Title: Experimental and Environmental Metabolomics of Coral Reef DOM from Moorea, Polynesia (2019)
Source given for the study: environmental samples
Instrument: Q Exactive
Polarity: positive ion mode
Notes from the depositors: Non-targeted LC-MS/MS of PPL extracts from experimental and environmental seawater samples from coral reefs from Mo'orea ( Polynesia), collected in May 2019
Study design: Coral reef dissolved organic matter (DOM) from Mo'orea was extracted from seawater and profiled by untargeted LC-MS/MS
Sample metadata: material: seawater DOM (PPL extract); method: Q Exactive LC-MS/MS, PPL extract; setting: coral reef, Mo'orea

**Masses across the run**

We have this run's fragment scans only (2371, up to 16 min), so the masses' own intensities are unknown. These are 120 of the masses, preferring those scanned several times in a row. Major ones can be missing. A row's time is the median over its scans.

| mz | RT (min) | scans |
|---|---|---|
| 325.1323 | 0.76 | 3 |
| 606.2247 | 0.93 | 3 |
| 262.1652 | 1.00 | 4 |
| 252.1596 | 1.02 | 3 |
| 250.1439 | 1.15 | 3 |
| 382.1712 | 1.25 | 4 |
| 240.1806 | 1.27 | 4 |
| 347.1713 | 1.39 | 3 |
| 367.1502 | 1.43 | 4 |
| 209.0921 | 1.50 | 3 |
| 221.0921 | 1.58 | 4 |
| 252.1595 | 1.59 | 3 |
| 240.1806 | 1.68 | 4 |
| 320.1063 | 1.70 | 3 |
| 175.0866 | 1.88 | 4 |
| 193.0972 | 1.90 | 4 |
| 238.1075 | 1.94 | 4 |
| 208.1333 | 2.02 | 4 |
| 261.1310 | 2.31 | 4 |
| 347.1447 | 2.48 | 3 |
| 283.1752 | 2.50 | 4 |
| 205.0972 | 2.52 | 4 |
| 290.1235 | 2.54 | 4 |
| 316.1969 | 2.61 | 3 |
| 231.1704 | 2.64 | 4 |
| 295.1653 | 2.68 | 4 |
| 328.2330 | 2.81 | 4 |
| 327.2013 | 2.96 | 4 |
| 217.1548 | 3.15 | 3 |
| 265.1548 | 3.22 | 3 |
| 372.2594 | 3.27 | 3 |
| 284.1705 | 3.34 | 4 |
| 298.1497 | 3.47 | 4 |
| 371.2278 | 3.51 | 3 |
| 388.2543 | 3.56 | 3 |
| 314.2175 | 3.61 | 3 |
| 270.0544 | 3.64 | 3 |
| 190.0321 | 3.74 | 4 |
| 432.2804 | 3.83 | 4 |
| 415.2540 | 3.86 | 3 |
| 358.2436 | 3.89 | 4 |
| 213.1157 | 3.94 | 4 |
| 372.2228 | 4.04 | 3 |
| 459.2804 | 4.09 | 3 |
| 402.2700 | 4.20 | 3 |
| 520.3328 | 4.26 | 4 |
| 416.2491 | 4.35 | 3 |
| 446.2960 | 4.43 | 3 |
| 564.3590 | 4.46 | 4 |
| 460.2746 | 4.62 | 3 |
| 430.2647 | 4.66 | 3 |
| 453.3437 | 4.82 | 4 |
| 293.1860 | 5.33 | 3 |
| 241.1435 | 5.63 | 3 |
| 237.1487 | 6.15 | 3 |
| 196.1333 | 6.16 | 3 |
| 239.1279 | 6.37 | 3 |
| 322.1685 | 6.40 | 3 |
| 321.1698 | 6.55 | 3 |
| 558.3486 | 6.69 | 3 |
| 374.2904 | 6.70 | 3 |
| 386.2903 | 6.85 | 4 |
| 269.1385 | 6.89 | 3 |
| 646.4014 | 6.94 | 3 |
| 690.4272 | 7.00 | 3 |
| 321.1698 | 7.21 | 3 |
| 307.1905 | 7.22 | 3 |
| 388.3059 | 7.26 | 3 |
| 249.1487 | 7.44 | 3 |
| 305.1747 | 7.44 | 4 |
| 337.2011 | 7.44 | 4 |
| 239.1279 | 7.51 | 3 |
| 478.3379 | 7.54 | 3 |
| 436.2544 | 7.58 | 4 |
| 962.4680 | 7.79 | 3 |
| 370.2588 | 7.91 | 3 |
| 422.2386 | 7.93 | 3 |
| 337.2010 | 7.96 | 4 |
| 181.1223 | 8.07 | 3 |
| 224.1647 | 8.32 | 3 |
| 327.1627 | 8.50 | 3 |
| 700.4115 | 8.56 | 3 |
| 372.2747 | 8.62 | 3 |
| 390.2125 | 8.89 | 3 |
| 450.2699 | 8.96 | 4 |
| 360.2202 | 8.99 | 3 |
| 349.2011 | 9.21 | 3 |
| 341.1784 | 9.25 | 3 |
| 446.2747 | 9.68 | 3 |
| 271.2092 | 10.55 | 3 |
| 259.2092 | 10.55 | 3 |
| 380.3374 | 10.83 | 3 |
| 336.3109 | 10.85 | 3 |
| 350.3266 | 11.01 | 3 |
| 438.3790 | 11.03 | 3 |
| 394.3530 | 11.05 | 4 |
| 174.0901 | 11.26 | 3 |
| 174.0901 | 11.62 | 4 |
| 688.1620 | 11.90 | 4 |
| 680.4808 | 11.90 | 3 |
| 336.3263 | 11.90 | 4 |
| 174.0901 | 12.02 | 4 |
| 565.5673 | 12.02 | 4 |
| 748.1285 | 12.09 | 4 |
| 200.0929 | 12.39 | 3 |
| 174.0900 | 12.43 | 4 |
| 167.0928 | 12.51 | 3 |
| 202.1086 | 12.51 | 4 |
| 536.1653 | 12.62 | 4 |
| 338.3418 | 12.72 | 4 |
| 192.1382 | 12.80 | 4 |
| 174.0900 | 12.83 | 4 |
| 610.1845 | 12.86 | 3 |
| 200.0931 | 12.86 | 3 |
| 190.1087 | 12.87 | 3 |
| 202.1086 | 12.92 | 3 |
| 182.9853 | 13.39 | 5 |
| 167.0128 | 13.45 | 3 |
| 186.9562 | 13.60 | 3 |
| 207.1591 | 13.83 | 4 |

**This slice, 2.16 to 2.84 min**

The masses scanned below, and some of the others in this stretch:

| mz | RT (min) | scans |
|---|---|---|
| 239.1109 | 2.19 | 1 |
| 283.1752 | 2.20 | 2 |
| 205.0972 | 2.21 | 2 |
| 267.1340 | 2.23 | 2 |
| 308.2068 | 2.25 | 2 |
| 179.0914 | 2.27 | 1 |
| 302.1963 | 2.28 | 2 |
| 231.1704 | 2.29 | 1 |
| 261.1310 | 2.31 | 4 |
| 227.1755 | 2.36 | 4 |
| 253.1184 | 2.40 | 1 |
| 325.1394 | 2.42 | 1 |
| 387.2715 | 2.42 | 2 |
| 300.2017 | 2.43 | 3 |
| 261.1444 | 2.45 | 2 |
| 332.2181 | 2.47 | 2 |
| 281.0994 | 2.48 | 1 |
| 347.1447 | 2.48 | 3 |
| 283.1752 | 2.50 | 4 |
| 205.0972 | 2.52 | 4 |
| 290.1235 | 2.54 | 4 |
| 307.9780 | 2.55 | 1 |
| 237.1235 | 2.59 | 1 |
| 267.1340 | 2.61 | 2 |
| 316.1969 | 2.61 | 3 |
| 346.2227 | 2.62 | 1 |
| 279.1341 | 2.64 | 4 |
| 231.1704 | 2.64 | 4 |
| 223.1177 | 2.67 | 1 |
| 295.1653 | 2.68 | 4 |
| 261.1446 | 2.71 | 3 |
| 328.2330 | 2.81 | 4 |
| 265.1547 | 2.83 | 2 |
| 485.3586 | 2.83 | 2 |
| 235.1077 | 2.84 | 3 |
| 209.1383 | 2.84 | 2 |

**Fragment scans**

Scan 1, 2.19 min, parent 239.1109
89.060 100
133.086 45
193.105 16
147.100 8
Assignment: Ion formula C12H16NO4+; adduct and structure open. Class: Carboxylic acids and derivatives. The selected precursor is its M+1 isotope peak.

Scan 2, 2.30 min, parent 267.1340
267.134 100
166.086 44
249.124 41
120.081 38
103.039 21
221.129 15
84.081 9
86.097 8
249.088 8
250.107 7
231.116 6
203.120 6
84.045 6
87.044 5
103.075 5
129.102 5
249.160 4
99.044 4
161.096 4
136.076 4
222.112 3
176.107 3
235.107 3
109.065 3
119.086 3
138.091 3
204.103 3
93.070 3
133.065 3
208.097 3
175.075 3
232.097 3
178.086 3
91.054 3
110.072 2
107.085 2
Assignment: C13H19N2O4+; most likely C13H18N2O4 as [M+H]+. No structure assigned. Class: Carboxylic acids and derivatives.
Assigned peaks:
84.045: C4H6NO+
84.081: C5H10N+
86.097: C5H12N+
87.044: C4H7O2+
91.054: C7H7+
93.070: C7H9+
99.044: C5H7O2+
103.039: C4H7O3+
103.075: C5H11O2+
107.085: C8H11+
109.065: C7H9O+
119.086: C9H11+
120.081: C8H10N+
129.102: C6H13N2O+
133.065: C9H9O+
136.076: C8H10NO+
138.091: C8H12NO+
161.096: C11H13O+
166.086: C9H12NO2+
175.075: C11H11O2+ (loss of C2H8N2O2)
176.107: C11H14NO+ (loss of C2H5NO3)
178.086: C10H12NO2+ (loss of C3H7NO2)
204.103: C12H14NO2+ (loss of CH5NO2)
208.097: C11H14NO3+ (loss of C2H5NO)
221.129: C12H17N2O2+ (loss of CH2O2)
222.112: C12H16NO3+ (loss of CH3NO)
232.097: C13H14NO3+ (loss of H2O + NH3)
235.107: C12H15N2O3+ (loss of CH4O)
249.124: C13H17N2O3+ (loss of H2O)
267.134: C13H19N2O4+ (precursor)

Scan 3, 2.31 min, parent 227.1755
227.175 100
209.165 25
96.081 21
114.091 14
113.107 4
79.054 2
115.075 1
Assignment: Ion formula C12H23N2O2+; adduct and structure open.
Assigned peaks:
79.054: C6H7+
96.081: C6H10N+
113.107: C6H13N2+
114.091: C6H12NO+
115.075: C6H11O2+
209.165: C12H21N2O+ (loss of H2O)
227.175: C12H23N2O2+ (precursor)

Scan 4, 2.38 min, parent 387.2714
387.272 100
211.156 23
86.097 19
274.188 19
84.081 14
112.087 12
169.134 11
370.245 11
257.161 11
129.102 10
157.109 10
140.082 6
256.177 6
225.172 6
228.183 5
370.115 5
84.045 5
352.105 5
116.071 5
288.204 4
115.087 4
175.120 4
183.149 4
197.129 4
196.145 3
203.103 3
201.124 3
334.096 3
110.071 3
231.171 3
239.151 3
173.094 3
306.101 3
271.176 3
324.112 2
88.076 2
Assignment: Tentatively isoleucylvalylarginine, CCC(C)C(N)C(=O)NC(C(=O)NC(CCCN=C(N)N)C(=O)O)C(C)C or a related isomer (C17H34N6O4, [M+H]+). Class: Polypeptides.
Assigned peaks:
84.045: C4H6NO+
84.081: C5H10N+
86.097: C5H12N+
88.076: C4H10NO+
110.071: C5H8N3+
112.087: C5H10N3+
115.087: C5H11N2O+
116.071: C5H10NO2+
129.102: C6H13N2O+
140.082: C6H10N3O+
157.109: C6H13N4O+
169.134: C9H17N2O+
173.094: C10H11N3+•
183.149: C10H19N2O+
196.145: C10H18N3O+
197.129: C10H17N2O2+
201.124: C9H17N2O3+
211.156: C10H19N4O+
225.172: C11H21N4O+
228.183: C10H22N5O+
231.171: C11H23N2O3+
239.151: C11H19N4O2+
256.177: C11H22N5O2+
257.161: C11H21N4O3+
271.176: C12H23N4O3+
274.188: C11H24N5O3+
288.204: C12H26N5O3+ (loss of C5H9NO)
370.245: C17H32N5O4+ (loss of NH3)
387.272: C17H35N6O4+ (precursor)

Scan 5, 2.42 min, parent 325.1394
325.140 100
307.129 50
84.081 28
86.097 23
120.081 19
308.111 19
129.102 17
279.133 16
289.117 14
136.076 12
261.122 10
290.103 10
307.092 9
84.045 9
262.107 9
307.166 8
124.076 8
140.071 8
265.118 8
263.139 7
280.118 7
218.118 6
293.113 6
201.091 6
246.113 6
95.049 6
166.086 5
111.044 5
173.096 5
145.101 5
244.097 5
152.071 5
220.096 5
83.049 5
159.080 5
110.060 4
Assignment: Ion formula C15H21N2O6+; adduct and structure open.
Assigned peaks:
83.049: C5H7O+
84.045: C4H6NO+
84.081: C5H10N+
86.097: C5H12N+
95.049: C6H7O+
110.060: C6H8NO+
111.044: C6H7O2+
120.081: C8H10N+
124.076: C7H10NO+
129.102: C6H13N2O+
136.076: C8H10NO+
140.071: C7H10NO2+
145.101: C11H13+
152.071: C8H10NO2+
159.080: C11H11O+
166.086: C9H12NO2+
173.096: C12H13O+
201.091: C13H13O2+
218.118: C13H16NO2+
244.097: C14H14NO3+
246.113: C14H16NO3+ (loss of CH5NO3)
262.107: C14H16NO4+ (loss of CH5NO2)
263.139: C14H19N2O3+ (loss of CH2O3)
265.118: C13H17N2O4+ (loss of C2H4O2)
279.133: C14H19N2O4+ (loss of CH2O2)
280.118: C14H18NO5+ (loss of CH3NO)
290.103: C15H16NO5+ (loss of H2O + NH3)
293.113: C14H17N2O5+ (loss of CH4O)
307.129: C15H19N2O5+ (loss of H2O)
325.140: C15H21N2O6+ (precursor)

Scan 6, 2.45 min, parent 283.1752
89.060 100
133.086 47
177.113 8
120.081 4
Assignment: [M+H]+ of Hexaethylene glycol (C12H26O7); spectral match. C(COCCOCCO)OCCOCCOCCO. Belongs to Organic oxygen compounds / Organooxygen compounds.
Assigned peaks:
89.060: C4H9O2+
133.086: C6H13O3+
177.113: C8H17O4+

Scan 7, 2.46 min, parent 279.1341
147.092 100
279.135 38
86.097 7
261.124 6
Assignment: Ion formula C14H19N2O4+; adduct and structure open. Class: Nucleoside and nucleotide analogues.
Assigned peaks:
86.097: C5H12N+
147.092: C9H11N2+
261.124: C14H17N2O3+ (loss of H2O)
279.135: C14H19N2O4+ (precursor)

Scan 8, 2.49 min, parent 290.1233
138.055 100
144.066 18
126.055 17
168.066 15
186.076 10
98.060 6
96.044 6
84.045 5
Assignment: Ion formula C12H20NO7+; adduct and structure open. Class: Organooxygen compounds.
Assigned peaks:
84.045: C4H6NO+
96.044: C5H6NO+
98.060: C5H8NO+
126.055: C6H8NO2+
138.055: C7H8NO2+
144.066: C6H10NO3+
168.066: C8H10NO3+
186.076: C8H12NO4+

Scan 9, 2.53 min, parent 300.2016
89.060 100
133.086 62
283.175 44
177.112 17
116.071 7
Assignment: [M+NH4]+ of C12H26O7: Hexaethylene glycol, OCCOCCOCCOCCOCCOCCO. Class: Organooxygen compounds.
Possible structures for C12H26O7 [M+NH4]+ (probability):
0.94 Hexaethylene glycol, OCCOCCOCCOCCOCCOCCO
0.06 other
Assigned peaks:
89.060: C4H9O2+
133.086: C6H13O3+
283.175: C12H27O7+ (loss of NH3)

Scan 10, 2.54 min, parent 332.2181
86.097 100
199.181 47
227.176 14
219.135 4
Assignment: C15H30N3O5+; most likely C15H29N3O5 as [M+H]+. No structure assigned. Class: Polypeptides.
Possible structures for C15H29N3O5 [M+H]+ (probability):
0.09 Ile-Ile-Ser, CCC(C)C(N)C(=O)NC(C(=O)NC(CO)C(=O)O)C(C)CC
0.08 Ile-Leu-Ser, CCC(C)C(N)C(=O)NC(CC(C)C)C(=O)NC(CO)C(=O)O
0.07 Leu-Ile-Ser, CCC(C)C(NC(=O)C(N)CC(C)C)C(=O)NC(CO)C(=O)O
0.05 Leu-Leu-Ser, CC(C)CC(N)C(=O)NC(CC(C)C)C(=O)NC(CO)C(=O)O
0.71 other
Assigned peaks:
86.097: C5H12N+
199.181: C11H23N2O+
219.135: C9H19N2O4+
227.176: C12H23N2O2+

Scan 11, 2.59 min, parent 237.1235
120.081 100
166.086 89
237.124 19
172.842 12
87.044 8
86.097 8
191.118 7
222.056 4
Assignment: C12H17N2O3+; most likely C12H16N2O3 as [M+H]+. No structure assigned. Class: Carboxylic acids and derivatives.
Possible structures for C12H16N2O3 [M+H]+ (probability):
0.30 Ala-phe, CC(N)C(=O)NC(Cc1ccccc1)C(=O)O
0.70 other
Assigned peaks:
86.097: C5H12N+
87.044: C4H7O2+
120.081: C8H10N+
166.086: C9H12NO2+ (loss of C3H5NO)
191.118: C11H15N2O+ (loss of CH2O2)
237.124: C12H17N2O3+ (precursor)

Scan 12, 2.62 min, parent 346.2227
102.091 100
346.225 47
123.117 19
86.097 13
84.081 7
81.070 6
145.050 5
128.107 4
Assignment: C17H32NO6+; most likely C17H31NO6 as [M+H]+. No structure assigned.
Possible structures for C17H31NO6 [M+H]+ (probability):
0.16 CC1(C)CC(OC(=O)CCC(=O)OCCO)CC(C)(C)N1CCO (in silico)
0.05 CC1(C)CC(OCCOC(=O)CCC(=O)O)CC(C)(C)N1CCO (in silico)
0.79 other
Assigned peaks:
81.070: C6H9+
84.081: C5H10N+
86.097: C5H12N+
102.091: C5H12NO+
123.117: C9H15+
128.107: C7H14NO+
145.050: C6H9O4+
346.225: C17H32NO6+ (precursor)

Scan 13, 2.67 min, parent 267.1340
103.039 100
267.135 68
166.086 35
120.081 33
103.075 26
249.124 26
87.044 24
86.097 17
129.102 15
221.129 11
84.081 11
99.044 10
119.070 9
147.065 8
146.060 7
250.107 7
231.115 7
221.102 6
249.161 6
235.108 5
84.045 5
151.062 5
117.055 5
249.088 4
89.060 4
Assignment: Ion formula C13H19N2O4+; adduct and structure open.
Assigned peaks:
84.045: C4H6NO+
84.081: C5H10N+
86.097: C5H12N+
87.044: C4H7O2+
89.060: C4H9O2+
99.044: C5H7O2+
103.039: C4H7O3+
103.075: C5H11O2+
117.055: C5H9O3+
119.070: C5H11O3+
120.081: C8H10N+
129.102: C6H13N2O+
146.060: C9H8NO+
147.065: C6H11O4+
166.086: C9H12NO2+
221.129: C12H17N2O2+ (loss of CH2O2)
235.108: C12H15N2O3+ (loss of CH4O)
249.124: C13H17N2O3+ (loss of H2O)
250.107: C13H16NO4+ (loss of NH3)
267.135: C13H19N2O4+ (precursor)

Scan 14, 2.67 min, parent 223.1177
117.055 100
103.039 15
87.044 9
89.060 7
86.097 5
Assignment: C9H19O6+; most likely C9H18O6 as [M+H]+. No structure assigned. Class: Carboxylic acids and derivatives.
Possible structures for C9H18O6 [M+H]+ (probability):
0.22 methyl 2-[2-[2-(2-hydroxyethoxy)ethoxy]ethoxy]acetate, COC(=O)COCCOCCOCCO
0.12 2-[2-(2-hydroxyethoxy)ethoxy]ethyl 2-methoxyacetate, COCC(=O)OCCOCCOCCO
0.66 other
Assigned peaks:
87.044: C4H7O2+
89.060: C4H9O2+
103.039: C4H7O3+
117.055: C5H9O3+

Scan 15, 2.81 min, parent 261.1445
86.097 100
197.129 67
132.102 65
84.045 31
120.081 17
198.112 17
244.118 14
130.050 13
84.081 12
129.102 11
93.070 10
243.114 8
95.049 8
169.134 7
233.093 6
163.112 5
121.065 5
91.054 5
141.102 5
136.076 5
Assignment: Tentative: gamma-Glutamylleucine (C11H20N2O5, [M+H]+), C(C)(C)CC(NC(=O)CCC(N)C(=O)O)C(=O)O, or a close isomer. Compound class: Carboxylic acids and derivatives.
Assigned peaks:
84.045: C4H6NO+
86.097: C5H12N+
130.050: C5H8NO3+
132.102: C6H14NO2+
198.112: C10H16NO3+ (loss of CH5NO2)
244.118: C11H18NO5+ (loss of NH3)

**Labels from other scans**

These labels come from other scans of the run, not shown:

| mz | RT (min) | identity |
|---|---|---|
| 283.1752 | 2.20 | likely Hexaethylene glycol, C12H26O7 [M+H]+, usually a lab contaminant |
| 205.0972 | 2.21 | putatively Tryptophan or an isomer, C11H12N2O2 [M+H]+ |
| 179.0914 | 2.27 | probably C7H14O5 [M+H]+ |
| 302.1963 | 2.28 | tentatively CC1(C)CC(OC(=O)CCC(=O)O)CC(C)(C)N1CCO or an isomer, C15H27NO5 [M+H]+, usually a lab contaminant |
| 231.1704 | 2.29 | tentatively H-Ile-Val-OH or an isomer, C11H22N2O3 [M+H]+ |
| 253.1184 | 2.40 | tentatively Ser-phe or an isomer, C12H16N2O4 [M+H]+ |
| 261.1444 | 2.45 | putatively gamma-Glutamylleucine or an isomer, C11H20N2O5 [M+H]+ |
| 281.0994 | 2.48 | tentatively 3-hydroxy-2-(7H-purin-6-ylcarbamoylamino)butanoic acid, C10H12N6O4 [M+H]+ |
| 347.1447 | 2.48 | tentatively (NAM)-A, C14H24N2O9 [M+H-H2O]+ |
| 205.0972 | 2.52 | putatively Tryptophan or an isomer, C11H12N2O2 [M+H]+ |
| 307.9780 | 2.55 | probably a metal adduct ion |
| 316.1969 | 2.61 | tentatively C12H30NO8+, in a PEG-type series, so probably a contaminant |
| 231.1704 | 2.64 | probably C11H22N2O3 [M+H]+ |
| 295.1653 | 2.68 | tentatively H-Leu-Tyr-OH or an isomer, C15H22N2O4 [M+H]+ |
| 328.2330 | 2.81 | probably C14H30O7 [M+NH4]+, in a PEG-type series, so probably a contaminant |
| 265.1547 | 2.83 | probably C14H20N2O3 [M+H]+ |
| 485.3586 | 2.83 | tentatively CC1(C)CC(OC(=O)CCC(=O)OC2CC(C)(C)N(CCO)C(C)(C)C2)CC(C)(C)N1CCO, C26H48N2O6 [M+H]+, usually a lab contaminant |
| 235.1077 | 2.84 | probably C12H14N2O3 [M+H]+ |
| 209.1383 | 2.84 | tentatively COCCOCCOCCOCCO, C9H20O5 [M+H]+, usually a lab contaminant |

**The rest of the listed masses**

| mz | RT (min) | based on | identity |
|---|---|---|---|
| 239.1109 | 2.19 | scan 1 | perhaps an isotope peak of C12H16NO4+ |
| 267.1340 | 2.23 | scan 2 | probably C13H18N2O4 [M+H]+ |
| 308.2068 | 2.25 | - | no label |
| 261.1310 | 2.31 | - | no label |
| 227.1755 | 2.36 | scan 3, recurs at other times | C12H23N2O2+ (perhaps background, or a peak's tail) |
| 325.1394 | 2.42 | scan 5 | C15H21N2O6+ |
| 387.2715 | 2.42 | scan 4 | tentatively isoleucylvalylarginine or an isomer, C17H34N6O4 [M+H]+ |
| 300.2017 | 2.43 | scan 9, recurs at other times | Hexaethylene glycol, C12H26O7 [M+NH4]+, usually a lab contaminant (perhaps background, or a peak's tail) |
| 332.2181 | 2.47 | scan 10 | probably C15H29N3O5 [M+H]+ |
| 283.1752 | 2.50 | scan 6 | putatively Hexaethylene glycol, C12H26O7 [M+H]+, usually a lab contaminant |
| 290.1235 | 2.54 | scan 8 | C12H20NO7+ |
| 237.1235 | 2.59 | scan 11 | probably C12H16N2O3 [M+H]+ |
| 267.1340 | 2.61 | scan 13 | C13H19N2O4+ |
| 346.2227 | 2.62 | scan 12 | probably C17H31NO6 [M+H]+ |
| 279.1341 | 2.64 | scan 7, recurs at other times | C14H19N2O4+ (perhaps background, or a peak's tail) |
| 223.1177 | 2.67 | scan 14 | probably C9H18O6 [M+H]+ |
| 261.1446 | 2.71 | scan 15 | tentatively gamma-Glutamylleucine or an isomer, C11H20N2O5 [M+H]+ |